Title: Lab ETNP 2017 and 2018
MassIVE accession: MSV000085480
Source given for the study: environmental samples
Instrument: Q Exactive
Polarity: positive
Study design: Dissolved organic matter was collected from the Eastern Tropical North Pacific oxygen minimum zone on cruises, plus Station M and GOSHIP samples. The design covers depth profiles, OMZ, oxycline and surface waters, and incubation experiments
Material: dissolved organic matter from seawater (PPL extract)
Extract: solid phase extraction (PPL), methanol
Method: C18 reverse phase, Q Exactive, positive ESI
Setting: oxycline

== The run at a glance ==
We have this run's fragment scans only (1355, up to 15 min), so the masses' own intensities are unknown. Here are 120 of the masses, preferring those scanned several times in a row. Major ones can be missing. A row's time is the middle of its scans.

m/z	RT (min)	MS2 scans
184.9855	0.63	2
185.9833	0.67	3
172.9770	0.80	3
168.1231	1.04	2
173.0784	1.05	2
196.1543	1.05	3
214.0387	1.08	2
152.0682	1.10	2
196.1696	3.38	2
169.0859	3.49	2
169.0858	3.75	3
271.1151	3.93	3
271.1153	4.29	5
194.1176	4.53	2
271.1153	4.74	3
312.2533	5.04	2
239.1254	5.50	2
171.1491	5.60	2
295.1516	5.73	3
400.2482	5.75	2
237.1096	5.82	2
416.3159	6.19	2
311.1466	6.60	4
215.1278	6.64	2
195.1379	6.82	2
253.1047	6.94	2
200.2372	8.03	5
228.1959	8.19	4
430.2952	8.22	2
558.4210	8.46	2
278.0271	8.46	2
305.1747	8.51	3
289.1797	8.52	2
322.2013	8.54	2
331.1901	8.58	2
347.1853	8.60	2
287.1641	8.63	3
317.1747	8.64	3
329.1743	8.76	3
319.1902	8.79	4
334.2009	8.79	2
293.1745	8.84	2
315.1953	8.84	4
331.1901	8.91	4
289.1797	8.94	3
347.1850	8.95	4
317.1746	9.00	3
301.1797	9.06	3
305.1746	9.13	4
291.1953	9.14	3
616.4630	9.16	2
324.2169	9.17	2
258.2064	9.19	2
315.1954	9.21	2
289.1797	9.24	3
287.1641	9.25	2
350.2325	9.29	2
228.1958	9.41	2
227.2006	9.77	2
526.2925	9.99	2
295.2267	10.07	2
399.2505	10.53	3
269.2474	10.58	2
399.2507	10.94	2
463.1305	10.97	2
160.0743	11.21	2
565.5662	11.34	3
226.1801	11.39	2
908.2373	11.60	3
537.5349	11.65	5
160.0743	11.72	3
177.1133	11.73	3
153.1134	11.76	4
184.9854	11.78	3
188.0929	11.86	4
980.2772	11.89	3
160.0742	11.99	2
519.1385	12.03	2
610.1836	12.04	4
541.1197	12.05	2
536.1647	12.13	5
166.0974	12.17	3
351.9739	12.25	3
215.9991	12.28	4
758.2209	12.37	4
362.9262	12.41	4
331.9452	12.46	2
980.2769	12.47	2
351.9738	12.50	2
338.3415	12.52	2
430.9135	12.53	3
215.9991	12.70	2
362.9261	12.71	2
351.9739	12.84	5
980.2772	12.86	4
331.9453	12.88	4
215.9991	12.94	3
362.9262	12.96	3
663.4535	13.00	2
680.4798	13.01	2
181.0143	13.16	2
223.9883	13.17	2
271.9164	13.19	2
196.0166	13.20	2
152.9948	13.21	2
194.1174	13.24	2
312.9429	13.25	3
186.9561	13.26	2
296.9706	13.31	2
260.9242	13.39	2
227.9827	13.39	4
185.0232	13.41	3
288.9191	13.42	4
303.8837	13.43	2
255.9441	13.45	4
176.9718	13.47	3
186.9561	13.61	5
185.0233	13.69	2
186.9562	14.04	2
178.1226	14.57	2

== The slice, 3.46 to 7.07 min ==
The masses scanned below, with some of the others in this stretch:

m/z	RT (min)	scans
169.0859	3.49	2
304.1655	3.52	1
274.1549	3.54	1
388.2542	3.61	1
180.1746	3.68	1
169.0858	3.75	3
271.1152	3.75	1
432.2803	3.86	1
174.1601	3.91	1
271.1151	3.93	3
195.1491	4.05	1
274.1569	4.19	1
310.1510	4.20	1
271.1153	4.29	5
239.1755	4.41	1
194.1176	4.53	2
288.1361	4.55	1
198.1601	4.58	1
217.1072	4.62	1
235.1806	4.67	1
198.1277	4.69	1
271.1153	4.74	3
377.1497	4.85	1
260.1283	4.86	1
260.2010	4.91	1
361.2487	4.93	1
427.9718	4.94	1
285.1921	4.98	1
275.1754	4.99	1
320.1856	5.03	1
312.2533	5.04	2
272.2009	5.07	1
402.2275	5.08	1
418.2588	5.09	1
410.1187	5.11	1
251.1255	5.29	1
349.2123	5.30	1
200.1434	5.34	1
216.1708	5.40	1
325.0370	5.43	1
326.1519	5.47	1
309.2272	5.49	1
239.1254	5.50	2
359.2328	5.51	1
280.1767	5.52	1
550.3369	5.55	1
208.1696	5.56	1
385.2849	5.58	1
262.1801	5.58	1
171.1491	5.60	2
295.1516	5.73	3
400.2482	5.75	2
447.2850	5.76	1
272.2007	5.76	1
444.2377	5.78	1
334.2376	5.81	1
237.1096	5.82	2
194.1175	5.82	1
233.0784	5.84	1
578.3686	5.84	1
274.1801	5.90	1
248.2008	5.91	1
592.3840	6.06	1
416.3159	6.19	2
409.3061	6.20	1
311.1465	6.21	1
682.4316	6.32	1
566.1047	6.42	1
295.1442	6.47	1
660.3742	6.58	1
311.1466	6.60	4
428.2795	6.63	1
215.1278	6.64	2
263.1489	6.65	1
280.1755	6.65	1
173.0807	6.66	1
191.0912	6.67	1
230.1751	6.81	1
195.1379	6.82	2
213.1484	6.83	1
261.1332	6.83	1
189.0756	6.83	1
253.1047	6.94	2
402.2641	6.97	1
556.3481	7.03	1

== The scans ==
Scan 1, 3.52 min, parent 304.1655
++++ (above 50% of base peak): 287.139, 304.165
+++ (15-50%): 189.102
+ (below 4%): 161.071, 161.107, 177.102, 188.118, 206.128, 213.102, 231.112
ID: The ion is C16H22N3O3+. Confidence 0.97.
Assigned peaks: 189.102 = C11H13N2O+; 231.112 = C13H15N2O2+; 287.139 = C16H19N2O3+; 304.165 = C16H22N3O3+ (precursor)

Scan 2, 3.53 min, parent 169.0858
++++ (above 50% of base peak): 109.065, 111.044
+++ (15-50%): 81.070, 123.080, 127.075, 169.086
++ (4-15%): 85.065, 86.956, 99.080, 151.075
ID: Likely formula C9H12O3 ([M+H]+, ion C9H13O3+). Confidence 0.81.
Assigned peaks: 81.070 = C6H9+; 85.065 = C5H9O+; 99.080 = C6H11O+; 109.065 = C7H9O+; 111.044 = C6H7O2+; 123.080 = C8H11O+; 127.075 = C7H11O2+; 151.075 = C9H11O2+; 169.086 = C9H13O3+ (precursor)
Chance of each structure for C9H12O3 [M+H]+: 0.27 3-methyl-2-(3-oxobutyl)-2H-furan-5-one, CC(=O)CCC1OC(=O)C=C1C; 0.14 3,5-dimethyl-5-(2-oxopropyl)furan-2-one, CC(=O)CC1(C)C=C(C)C(=O)O1; 0.05 CC(=O)CCC1=C(C)COC1=O (in silico); 0.54 other

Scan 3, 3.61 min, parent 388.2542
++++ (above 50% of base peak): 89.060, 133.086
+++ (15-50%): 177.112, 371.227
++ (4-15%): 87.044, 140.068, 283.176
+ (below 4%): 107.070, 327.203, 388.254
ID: Octaethylene glycol, OCCOCCOCCOCCOCCOCCOCCOCCO; C16H34O9, [M+NH4]+. No standard was run. Confidence 0.91.
Assigned peaks: 87.044 = C4H7O2+; 89.060 = C4H9O2+; 133.086 = C6H13O3+; 177.112 = C8H17O4+; 283.176 = C12H27O7+; 371.227 = C16H35O9+; 388.254 = C16H38NO9+ (precursor)
Chance of each structure for C16H34O9 [M+NH4]+: 0.91 Octaethylene glycol, OCCOCCOCCOCCOCCOCCOCCOCCO; 0.09 other

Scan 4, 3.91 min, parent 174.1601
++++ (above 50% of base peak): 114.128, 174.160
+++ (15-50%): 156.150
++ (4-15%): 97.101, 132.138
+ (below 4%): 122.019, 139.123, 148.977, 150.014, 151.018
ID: Likely formula C8H19N3O ([M+H]+, ion C8H20N3O+). Confidence 0.99.
Assigned peaks: 97.101 = C7H13+; 114.128 = C7H16N+; 132.138 = C7H18NO+; 156.150 = C8H18N3+; 174.160 = C8H20N3O+ (precursor)
Chance of each structure for C8H19N3O [M+H]+: 0.09 2-(6-hydroxyheptyl)guanidine, CC(O)CCCCCN=C(N)N; 0.08 2-(3-hydroxyheptyl)guanidine, CCCCC(O)CCN=C(N)N; 0.83 other

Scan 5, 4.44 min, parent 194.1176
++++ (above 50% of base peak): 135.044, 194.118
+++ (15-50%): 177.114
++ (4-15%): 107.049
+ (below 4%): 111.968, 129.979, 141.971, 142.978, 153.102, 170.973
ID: The ion is C11H16NO2+. Confidence 0.99.
Assigned peaks: 107.049 = C7H7O+; 135.044 = C8H7O2+; 194.118 = C11H16NO2+ (precursor)

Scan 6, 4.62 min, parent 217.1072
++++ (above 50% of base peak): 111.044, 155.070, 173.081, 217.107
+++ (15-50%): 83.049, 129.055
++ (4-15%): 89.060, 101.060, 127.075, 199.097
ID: The ion is C10H17O5+. Confidence 0.99.
Assigned peaks: 83.049 = C5H7O+; 89.060 = C4H9O2+; 101.060 = C5H9O2+; 111.044 = C6H7O2+; 127.075 = C7H11O2+; 129.055 = C6H9O3+; 155.070 = C8H11O3+; 173.081 = C8H13O4+; 199.097 = C10H15O4+; 217.107 = C10H17O5+ (precursor)

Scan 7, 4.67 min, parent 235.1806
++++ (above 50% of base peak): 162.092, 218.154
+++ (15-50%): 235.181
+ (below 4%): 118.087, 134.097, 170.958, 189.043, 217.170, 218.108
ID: Likely formula C14H22N2O ([M+H]+, ion C14H23N2O+). Confidence 0.72.
Assigned peaks: 162.092 = C10H12NO+; 218.154 = C14H20NO+; 235.181 = C14H23N2O+ (precursor)

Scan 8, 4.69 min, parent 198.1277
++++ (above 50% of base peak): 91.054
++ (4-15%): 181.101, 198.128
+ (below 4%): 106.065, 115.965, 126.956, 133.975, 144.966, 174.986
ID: The ion is C14H16N+. Confidence 1.00. Likely class: Benzene and substituted derivatives.
Assigned peaks: 91.054 = C7H7+; 181.101 = C14H13+; 198.128 = C14H16N+ (precursor)

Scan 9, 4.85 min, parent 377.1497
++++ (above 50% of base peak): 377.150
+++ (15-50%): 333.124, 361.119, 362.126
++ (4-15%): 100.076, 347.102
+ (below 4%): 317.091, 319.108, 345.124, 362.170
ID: The ion is C22H21N2O4+. Confidence 0.98.
Assigned peaks: 100.076 = C5H10NO+; 319.108 = C19H15N2O3+; 333.124 = C20H17N2O3+; 345.124 = C21H17N2O3+; 347.102 = C20H15N2O4+; 361.119 = C21H17N2O4+; 362.126 = C21H18N2O4+•; 377.150 = C22H21N2O4+ (precursor)

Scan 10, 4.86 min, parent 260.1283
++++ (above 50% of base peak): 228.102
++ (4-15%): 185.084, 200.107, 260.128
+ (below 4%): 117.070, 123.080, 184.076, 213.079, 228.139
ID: Likely formula C15H17NO3 ([M+H]+, ion C15H18NO3+). Confidence 0.96.
Assigned peaks: 200.107 = C13H14NO+; 228.102 = C14H14NO2+; 260.128 = C15H18NO3+ (precursor)

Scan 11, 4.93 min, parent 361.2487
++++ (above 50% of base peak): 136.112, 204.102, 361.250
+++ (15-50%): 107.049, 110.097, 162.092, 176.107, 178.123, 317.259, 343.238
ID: Likely formula C21H32N2O3 ([M+H]+, ion C21H33N2O3+). Confidence 0.81.
Assigned peaks: 107.049 = C7H7O+; 110.097 = C7H12N+; 136.112 = C9H14N+; 162.092 = C10H12NO+; 176.107 = C11H14NO+; 178.123 = C11H16NO+; 204.102 = C12H14NO2+; 317.259 = C20H33N2O+; 343.238 = C21H31N2O2+; 361.250 = C21H33N2O3+ (precursor)

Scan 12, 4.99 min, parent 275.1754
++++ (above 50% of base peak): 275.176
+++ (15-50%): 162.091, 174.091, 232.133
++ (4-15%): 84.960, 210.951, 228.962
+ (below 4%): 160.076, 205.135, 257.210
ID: Likely formula C16H22N2O2 ([M+H]+, ion C16H23N2O2+). Confidence 0.93.
Assigned peaks: 160.076 = C10H10NO+; 162.091 = C10H12NO+; 174.091 = C11H12NO+; 232.133 = C14H18NO2+; 275.176 = C16H23N2O2+ (precursor)

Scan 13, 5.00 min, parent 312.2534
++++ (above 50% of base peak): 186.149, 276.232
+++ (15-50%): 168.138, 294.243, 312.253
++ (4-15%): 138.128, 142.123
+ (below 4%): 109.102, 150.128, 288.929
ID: Likely formula C18H33NO3 ([M+H]+, ion C18H34NO3+). Confidence 0.87.
Assigned peaks: 138.128 = C9H16N+; 142.123 = C8H16NO+; 168.138 = C10H18NO+; 186.149 = C10H20NO2+; 276.232 = C18H30NO+; 294.243 = C18H32NO2+; 312.253 = C18H34NO3+ (precursor)

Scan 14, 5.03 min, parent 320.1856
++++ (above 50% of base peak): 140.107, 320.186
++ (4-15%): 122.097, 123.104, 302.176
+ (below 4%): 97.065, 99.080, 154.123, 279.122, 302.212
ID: Likely formula C18H25NO4 ([M+H]+, ion C18H26NO4+). Confidence 0.73.
Assigned peaks: 122.097 = C8H12N+; 140.107 = C8H14NO+; 302.176 = C18H24NO3+; 320.186 = C18H26NO4+ (precursor)

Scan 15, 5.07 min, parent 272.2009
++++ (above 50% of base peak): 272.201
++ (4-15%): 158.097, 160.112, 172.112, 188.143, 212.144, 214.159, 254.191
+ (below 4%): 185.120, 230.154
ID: Likely formula C18H25NO ([M+H]+, ion C18H26NO+). Confidence 0.93.
Assigned peaks: 158.097 = C11H12N+; 160.112 = C11H14N+; 172.112 = C12H14N+; 185.120 = C13H15N+•; 188.143 = C13H18N+; 212.144 = C15H18N+; 214.159 = C15H20N+; 230.154 = C15H20NO+; 254.191 = C18H24N+; 272.201 = C18H26NO+ (precursor)

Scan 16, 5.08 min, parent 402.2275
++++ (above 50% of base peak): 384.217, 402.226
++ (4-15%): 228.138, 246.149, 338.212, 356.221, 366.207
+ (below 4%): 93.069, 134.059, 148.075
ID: Level 2: C23H31NO5 | [M+H]+ | C=CC1=CC2C3OC4(CCC(O4)C(C)CC(=O)C3O)CC(O)C3=NCCC32CC1.
Assigned peaks: 93.069 = C7H9+; 134.059 = C8H8NO+; 148.075 = C9H10NO+; 228.138 = C15H18NO+; 246.149 = C15H20NO2+; 338.212 = C22H28NO2+; 356.221 = C22H30NO3+; 366.207 = C23H28NO3+; 384.217 = C23H30NO4+; 402.226 = C23H32NO5+ (precursor)

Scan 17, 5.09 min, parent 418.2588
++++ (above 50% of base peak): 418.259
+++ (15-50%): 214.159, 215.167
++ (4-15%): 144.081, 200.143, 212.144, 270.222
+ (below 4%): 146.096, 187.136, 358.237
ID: Likely formula C24H35NO5 ([M+H]+, ion C24H36NO5+). Confidence 0.78.
Assigned peaks: 144.081 = C10H10N+; 146.096 = C10H12N+; 200.143 = C14H18N+; 212.144 = C15H18N+; 214.159 = C15H20N+; 215.167 = C15H21N+•; 270.222 = C19H28N+; 358.237 = C22H32NO3+; 418.259 = C24H36NO5+ (precursor)

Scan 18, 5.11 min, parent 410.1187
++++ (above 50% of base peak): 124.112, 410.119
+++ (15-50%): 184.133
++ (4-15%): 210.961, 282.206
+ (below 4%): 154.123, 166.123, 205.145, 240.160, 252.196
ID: Tentative formulas, best first: C20H25ClNO4S+ 0.10. Low-mass fragments fit 124.112 C8H14N+.

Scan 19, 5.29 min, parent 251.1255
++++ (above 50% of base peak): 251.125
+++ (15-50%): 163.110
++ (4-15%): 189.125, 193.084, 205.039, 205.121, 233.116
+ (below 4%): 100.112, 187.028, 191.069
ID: Likely formula C12H20O4 ([M+Na]+, ion C12H20NaO4+). Confidence 0.98.
Assigned peaks: 163.110 = C9H16NaO+; 189.125 = C11H18NaO+; 191.069 = C9H12NaO3+; 193.084 = C9H14NaO3+; 205.121 = C11H18NaO2+; 233.116 = C12H18NaO3+; 251.125 = C12H20NaO4+ (precursor)

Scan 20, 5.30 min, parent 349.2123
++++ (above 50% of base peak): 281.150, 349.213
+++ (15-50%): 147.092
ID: The ion is C19H29N2O4+. Confidence 0.99.
Assigned peaks: 147.092 = C9H11N2+; 281.150 = C14H21N2O4+; 349.213 = C19H29N2O4+ (precursor)

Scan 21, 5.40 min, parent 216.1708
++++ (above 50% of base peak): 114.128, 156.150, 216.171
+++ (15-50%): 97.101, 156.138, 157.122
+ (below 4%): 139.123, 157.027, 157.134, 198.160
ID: The ion is C10H22N3O2+. Confidence 1.00. Likely class: Carboxylic acids and derivatives.
Assigned peaks: 97.101 = C7H13+; 114.128 = C7H16N+; 156.138 = C9H18NO+; 156.150 = C8H18N3+; 157.122 = C9H17O2+; 216.171 = C10H22N3O2+ (precursor)

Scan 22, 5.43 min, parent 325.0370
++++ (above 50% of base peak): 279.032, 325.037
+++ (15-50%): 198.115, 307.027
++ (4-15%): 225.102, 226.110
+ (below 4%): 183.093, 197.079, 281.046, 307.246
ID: Tentative formulas, best first: C14H13O7S+ 0.17; C17H10ClN2O3+ 0.12. Neutral losses: H2O to 307.027, CH2O2 to 279.032.

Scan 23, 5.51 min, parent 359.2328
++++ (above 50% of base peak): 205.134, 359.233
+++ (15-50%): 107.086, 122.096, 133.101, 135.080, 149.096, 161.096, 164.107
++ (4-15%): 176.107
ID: The ion is C21H31N2O3+. Confidence 0.93.
Assigned peaks: 107.086 = C8H11+; 122.096 = C8H12N+; 133.101 = C10H13+; 135.080 = C9H11O+; 149.096 = C10H13O+; 161.096 = C11H13O+; 164.107 = C10H14NO+; 176.107 = C11H14NO+; 205.134 = C12H17N2O+; 359.233 = C21H31N2O3+ (precursor)

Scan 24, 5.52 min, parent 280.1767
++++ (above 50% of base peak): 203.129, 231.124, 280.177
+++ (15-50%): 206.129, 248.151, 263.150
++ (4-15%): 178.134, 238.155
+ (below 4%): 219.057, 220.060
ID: Likely formula C13H21N5O2 ([M+H]+, ion C13H22N5O2+). Confidence 0.93.
Assigned peaks: 178.134 = C10H16N3+; 203.129 = C11H15N4+; 206.129 = C11H16N3O+; 231.124 = C12H15N4O+; 238.155 = C12H20N3O2+; 248.151 = C12H18N5O+; 263.150 = C13H19N4O2+; 280.177 = C13H22N5O2+ (precursor)

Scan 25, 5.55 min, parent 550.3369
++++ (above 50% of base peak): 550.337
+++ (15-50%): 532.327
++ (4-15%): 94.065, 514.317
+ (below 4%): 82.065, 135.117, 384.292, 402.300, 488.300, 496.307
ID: Likely formula C30H47NO8 ([M+H]+, ion C30H48NO8+). Confidence 0.73. Likely class: Steroids and steroid derivatives.
Assigned peaks: 94.065 = C6H8N+; 402.300 = C25H40NO3+; 488.300 = C28H42NO6+; 496.307 = C30H42NO5+; 514.317 = C30H44NO6+; 532.327 = C30H46NO7+; 550.337 = C30H48NO8+ (precursor)
Chance of each structure for C30H47NO8 [M+H]+: 0.37 CC1CCC2N(C1)CC1C(C(O)C3OC(C)(C)OC34C1CC13OC5(O)C(O)CCC1(C)C5CC(O)C43)C2(C)O; 0.63 other

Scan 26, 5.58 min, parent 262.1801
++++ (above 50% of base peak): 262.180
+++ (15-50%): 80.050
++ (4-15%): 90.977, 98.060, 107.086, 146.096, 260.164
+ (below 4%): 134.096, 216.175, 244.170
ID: The ion is C16H24NO2+. Confidence 0.99.
Assigned peaks: 80.050 = C5H6N+; 98.060 = C5H8NO+; 107.086 = C8H11+; 134.096 = C9H12N+; 146.096 = C10H12N+; 216.175 = C15H22N+; 244.170 = C16H22NO+; 262.180 = C16H24NO2+ (precursor)

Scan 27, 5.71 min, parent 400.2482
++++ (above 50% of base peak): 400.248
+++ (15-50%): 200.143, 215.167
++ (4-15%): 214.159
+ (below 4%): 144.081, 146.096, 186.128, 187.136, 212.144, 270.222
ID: Best ion formula, uncertain: C24H34NO4+. Confidence 0.77.
Assigned peaks: 144.081 = C10H10N+; 186.128 = C13H16N+; 200.143 = C14H18N+; 212.144 = C15H18N+; 214.159 = C15H20N+; 215.167 = C15H21N+•; 270.222 = C19H28N+; 400.248 = C24H34NO4+ (precursor)

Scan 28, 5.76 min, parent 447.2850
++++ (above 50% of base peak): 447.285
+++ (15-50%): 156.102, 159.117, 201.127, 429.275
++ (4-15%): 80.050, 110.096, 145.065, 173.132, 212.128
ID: The ion is C25H39N2O5+. Confidence 0.94.
Assigned peaks: 80.050 = C5H6N+; 110.096 = C7H12N+; 145.065 = C10H9O+; 156.102 = C8H14NO2+; 159.117 = C12H15+; 173.132 = C13H17+; 201.127 = C14H17O+; 212.128 = C11H18NO3+; 429.275 = C25H37N2O4+; 447.285 = C25H39N2O5+ (precursor)

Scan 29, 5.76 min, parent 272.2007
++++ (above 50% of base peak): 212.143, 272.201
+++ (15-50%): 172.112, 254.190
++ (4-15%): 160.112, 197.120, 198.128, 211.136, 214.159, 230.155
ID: Likely formula C18H25NO ([M+H]+, ion C18H26NO+). Confidence 0.90.
Assigned peaks: 160.112 = C11H14N+; 172.112 = C12H14N+; 197.120 = C14H15N+•; 198.128 = C14H16N+; 211.136 = C15H17N+•; 212.143 = C15H18N+; 214.159 = C15H20N+; 230.155 = C15H20NO+; 254.190 = C18H24N+; 272.201 = C18H26NO+ (precursor)

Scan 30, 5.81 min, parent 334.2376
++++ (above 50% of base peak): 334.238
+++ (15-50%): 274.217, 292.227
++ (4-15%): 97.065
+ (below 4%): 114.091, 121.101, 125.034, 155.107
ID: The ion is C20H32NO3+. Confidence 1.00.
Assigned peaks: 97.065 = C6H9O+; 114.091 = C6H12NO+; 121.101 = C9H13+; 155.107 = C9H15O2+; 274.217 = C18H28NO+; 292.227 = C18H30NO2+; 334.238 = C20H32NO3+ (precursor)

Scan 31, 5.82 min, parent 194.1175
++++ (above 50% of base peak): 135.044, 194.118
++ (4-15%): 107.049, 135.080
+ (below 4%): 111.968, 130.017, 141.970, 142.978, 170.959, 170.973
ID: The ion is C11H16NO2+. Confidence 0.99.
Assigned peaks: 107.049 = C7H7O+; 135.044 = C8H7O2+; 135.080 = C9H11O+; 194.118 = C11H16NO2+ (precursor)

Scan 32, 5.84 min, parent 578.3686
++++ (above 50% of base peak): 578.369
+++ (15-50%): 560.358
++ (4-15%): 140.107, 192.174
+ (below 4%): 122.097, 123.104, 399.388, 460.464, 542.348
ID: Best ion formula, uncertain: C32H52NO8+. Confidence 0.80.
Assigned peaks: 122.097 = C8H12N+; 140.107 = C8H14NO+; 542.348 = C32H48NO6+; 560.358 = C32H50NO7+; 578.369 = C32H52NO8+ (precursor)

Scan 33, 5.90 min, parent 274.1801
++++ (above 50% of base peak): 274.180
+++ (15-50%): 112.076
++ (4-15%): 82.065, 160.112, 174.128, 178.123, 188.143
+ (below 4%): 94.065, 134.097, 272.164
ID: The ion is C17H24NO2+. Confidence 1.00.
Assigned peaks: 82.065 = C5H8N+; 94.065 = C6H8N+; 112.076 = C6H10NO+; 134.097 = C9H12N+; 160.112 = C11H14N+; 174.128 = C12H16N+; 178.123 = C11H16NO+; 188.143 = C13H18N+; 274.180 = C17H24NO2+ (precursor)

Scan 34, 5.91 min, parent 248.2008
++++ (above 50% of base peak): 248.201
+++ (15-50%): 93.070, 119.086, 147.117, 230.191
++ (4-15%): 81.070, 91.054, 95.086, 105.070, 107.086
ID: Likely formula C16H25NO ([M+H]+, ion C16H26NO+). Confidence 0.84.
Assigned peaks: 81.070 = C6H9+; 91.054 = C7H7+; 93.070 = C7H9+; 95.086 = C7H11+; 105.070 = C8H9+; 107.086 = C8H11+; 119.086 = C9H11+; 147.117 = C11H15+; 230.191 = C16H24N+; 248.201 = C16H26NO+ (precursor)
Chance of each structure for C16H25NO [M+H]+: 0.08 12-epi-lycopodine, CC1CC2CC(=O)C3CCCN4CCCC2C34C1; 0.03 C=NC1(C2CCC3(C)CCCC(=C)C23)OC1(C)C; 0.89 other

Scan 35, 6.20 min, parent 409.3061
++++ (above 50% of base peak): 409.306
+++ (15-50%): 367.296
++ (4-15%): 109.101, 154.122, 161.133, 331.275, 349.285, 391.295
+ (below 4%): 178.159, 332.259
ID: The ion is C23H41N2O4+. Confidence 0.99.
Assigned peaks: 109.101 = C8H13+; 154.122 = C9H16NO+; 161.133 = C12H17+; 178.159 = C12H20N+; 331.275 = C21H35N2O+; 332.259 = C21H34NO2+; 349.285 = C21H37N2O2+; 367.296 = C21H39N2O3+; 391.295 = C23H39N2O3+; 409.306 = C23H41N2O4+ (precursor)

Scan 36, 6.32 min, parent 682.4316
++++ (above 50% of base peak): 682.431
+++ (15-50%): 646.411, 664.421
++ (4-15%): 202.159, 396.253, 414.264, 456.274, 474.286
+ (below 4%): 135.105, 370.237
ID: C40H60NO8+ fits the precursor's mass; [M+H]+ of C40H59NO8. Structure not assigned.
Assigned peaks: 135.105 = C9H13N+•; 202.159 = C14H20N+; 370.237 = C23H32NO3+; 396.253 = C25H34NO3+; 414.264 = C25H36NO4+; 456.274 = C27H38NO5+; 474.286 = C27H40NO6+; 646.411 = C40H56NO6+; 664.421 = C40H58NO7+; 682.431 = C40H60NO8+ (precursor)

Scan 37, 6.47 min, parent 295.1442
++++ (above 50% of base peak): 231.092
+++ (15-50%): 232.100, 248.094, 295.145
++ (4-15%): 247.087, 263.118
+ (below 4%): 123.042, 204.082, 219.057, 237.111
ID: Likely formula C18H18N2O2 ([M+H]+, ion C18H19N2O2+). Confidence 0.82.
Assigned peaks: 231.092 = C16H11N2+; 232.100 = C16H12N2+•; 247.087 = C16H11N2O+; 248.094 = C16H12N2O+•; 263.118 = C17H15N2O+; 295.145 = C18H19N2O2+ (precursor)

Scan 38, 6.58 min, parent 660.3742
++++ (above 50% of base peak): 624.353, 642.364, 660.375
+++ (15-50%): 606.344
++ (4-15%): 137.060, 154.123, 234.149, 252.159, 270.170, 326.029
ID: Best ion formula, uncertain: C36H54NO10+. Confidence 0.87. Likely class: Steroids and steroid derivatives.
Assigned peaks: 137.060 = C8H9O2+; 154.123 = C9H16NO+; 234.149 = C14H20NO2+; 252.159 = C14H22NO3+; 270.170 = C14H24NO4+; 606.344 = C36H48NO7+; 624.353 = C36H50NO8+; 642.364 = C36H52NO9+; 660.375 = C36H54NO10+ (precursor)

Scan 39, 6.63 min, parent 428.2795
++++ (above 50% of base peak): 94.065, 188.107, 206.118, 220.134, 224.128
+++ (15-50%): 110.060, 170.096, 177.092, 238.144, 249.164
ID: Best ion formula, uncertain: C26H38NO4+. This ion alone may not settle the call. Confidence 0.53.
Assigned peaks: 94.065 = C6H8N+; 110.060 = C6H8NO+; 170.096 = C12H12N+; 177.092 = C11H13O2+; 188.107 = C12H14NO+; 206.118 = C12H16NO2+; 220.134 = C13H18NO2+; 224.128 = C12H18NO3+; 238.144 = C13H20NO3+; 249.164 = C19H21+

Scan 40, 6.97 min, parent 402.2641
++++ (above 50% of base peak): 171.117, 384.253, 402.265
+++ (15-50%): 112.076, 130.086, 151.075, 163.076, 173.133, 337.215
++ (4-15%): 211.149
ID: The ion is C24H36NO4+. Confidence 0.99.
Assigned peaks: 112.076 = C6H10NO+; 130.086 = C6H12NO2+; 151.075 = C9H11O2+; 163.076 = C10H11O2+; 171.117 = C13H15+; 173.133 = C13H17+; 211.149 = C16H19+; 337.215 = C23H29O2+; 384.253 = C24H34NO3+; 402.265 = C24H36NO4+ (precursor)
Chance of each structure for C24H35NO4 [M+H]+: 0.22 Aspochalasin D, CC1=CC2C=C(C)C(C)C3C(CC(C)C)N=C(O)C23C(=O)C=CC(O)C(O)CC1; 0.04 CCC=CC(=O)NC1CC(C)C(CC=C(C)C=CC2CC(C)=CC(=O)O2)OC1C; 0.74 other

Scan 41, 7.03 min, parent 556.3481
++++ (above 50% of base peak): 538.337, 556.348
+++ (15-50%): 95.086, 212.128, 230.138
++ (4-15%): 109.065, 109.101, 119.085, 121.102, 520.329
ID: The ion is C29H50NO9+. Confidence 0.97.
Assigned peaks: 95.086 = C7H11+; 109.065 = C7H9O+; 109.101 = C8H13+; 119.085 = C9H11+; 121.102 = C9H13+; 212.128 = C11H18NO3+; 230.138 = C11H20NO4+; 538.337 = C29H48NO8+; 556.348 = C29H50NO9+ (precursor)

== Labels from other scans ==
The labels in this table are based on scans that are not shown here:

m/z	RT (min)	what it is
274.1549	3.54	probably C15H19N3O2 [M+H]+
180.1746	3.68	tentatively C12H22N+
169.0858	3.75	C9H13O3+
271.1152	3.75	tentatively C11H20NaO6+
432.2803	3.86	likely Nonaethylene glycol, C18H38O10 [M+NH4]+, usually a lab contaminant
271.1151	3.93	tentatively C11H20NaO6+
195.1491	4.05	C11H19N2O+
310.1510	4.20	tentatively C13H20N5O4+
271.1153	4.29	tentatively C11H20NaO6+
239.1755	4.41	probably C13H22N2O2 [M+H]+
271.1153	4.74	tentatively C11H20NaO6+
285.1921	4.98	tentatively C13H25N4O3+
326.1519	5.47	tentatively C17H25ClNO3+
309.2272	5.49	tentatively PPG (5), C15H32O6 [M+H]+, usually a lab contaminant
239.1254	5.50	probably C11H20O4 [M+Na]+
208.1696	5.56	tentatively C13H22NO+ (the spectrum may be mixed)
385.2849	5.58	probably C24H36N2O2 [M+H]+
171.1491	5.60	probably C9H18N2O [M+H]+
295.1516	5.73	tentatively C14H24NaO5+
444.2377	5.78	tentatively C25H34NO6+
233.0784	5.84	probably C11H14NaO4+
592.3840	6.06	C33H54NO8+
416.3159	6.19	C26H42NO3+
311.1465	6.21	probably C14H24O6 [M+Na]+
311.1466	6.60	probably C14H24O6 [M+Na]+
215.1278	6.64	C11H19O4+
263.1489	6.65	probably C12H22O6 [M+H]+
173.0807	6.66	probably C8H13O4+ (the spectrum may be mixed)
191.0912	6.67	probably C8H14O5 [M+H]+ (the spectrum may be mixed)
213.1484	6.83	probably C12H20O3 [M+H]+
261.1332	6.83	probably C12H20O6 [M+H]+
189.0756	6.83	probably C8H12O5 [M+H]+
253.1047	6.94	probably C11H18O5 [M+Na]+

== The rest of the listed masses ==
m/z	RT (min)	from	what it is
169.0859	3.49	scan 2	probably C9H12O3 [M+H]+
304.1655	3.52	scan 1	C16H22N3O3+
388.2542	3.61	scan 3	Octaethylene glycol, C16H34O9 [M+NH4]+, usually a lab contaminant
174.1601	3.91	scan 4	probably C8H19N3O [M+H]+
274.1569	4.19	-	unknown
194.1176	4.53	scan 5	C11H16NO2+
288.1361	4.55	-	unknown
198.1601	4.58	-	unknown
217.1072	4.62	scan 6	C10H17O5+
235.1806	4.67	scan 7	probably C14H22N2O [M+H]+
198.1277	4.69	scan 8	C14H16N+
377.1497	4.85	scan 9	C22H21N2O4+
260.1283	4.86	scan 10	probably C15H17NO3 [M+H]+
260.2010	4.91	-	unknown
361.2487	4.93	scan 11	probably C21H32N2O3 [M+H]+
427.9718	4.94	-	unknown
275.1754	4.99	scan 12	probably C16H22N2O2 [M+H]+
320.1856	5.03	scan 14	probably C18H25NO4 [M+H]+
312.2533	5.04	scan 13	probably C18H33NO3 [M+H]+
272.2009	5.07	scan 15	probably C18H25NO [M+H]+
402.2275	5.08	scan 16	putatively C=CC1=CC2C3OC4(CCC(O4)C(C)CC(=O)C3O)CC(O)C3=NCCC32CC1, C23H31NO5 [M+H]+
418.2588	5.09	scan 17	probably C24H35NO5 [M+H]+
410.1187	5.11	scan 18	unknown
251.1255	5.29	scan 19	probably C12H20O4 [M+Na]+
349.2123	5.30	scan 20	C19H29N2O4+
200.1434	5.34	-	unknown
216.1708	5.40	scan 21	C10H22N3O2+
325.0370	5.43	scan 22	unknown
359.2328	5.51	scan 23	C21H31N2O3+
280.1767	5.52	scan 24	probably C13H21N5O2 [M+H]+
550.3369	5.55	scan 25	probably C30H47NO8 [M+H]+
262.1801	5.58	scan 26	C16H24NO2+
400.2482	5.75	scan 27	tentatively C24H34NO4+
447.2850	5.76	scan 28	C25H39N2O5+
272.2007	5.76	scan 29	probably C18H25NO [M+H]+
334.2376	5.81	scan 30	C20H32NO3+
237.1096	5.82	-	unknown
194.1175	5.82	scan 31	C11H16NO2+
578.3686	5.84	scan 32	tentatively C32H52NO8+
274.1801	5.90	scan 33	C17H24NO2+
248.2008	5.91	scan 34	probably C16H25NO [M+H]+
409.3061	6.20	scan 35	C23H41N2O4+
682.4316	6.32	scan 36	probably C40H59NO8 [M+H]+
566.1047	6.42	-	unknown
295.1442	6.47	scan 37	probably C18H18N2O2 [M+H]+
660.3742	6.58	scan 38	tentatively C36H54NO10+
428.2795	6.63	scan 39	tentatively C26H38NO4+
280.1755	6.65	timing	probably [M+NH4]+ of the molecule that gives 263.1489 (C12H22O6)
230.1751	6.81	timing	probably [M+NH4]+ of the molecule that gives 213.1484 (C12H20O3)
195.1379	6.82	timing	probably [M+H-H2O]+ of the molecule that gives 213.1484 (C12H20O3)
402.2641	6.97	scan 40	C24H36NO4+
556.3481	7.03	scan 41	C29H50NO9+

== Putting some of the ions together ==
- At 6.65 min, 2 masses probably come from one molecule, C12H22O6: 263.1489 [M+H]+ and 280.1755 [M+NH4]+.
- At 6.83 min, 3 masses probably come from one molecule, C12H20O3: 213.1484 [M+H]+, 230.1751 [M+NH4]+ and 195.1379 [M+H-H2O]+.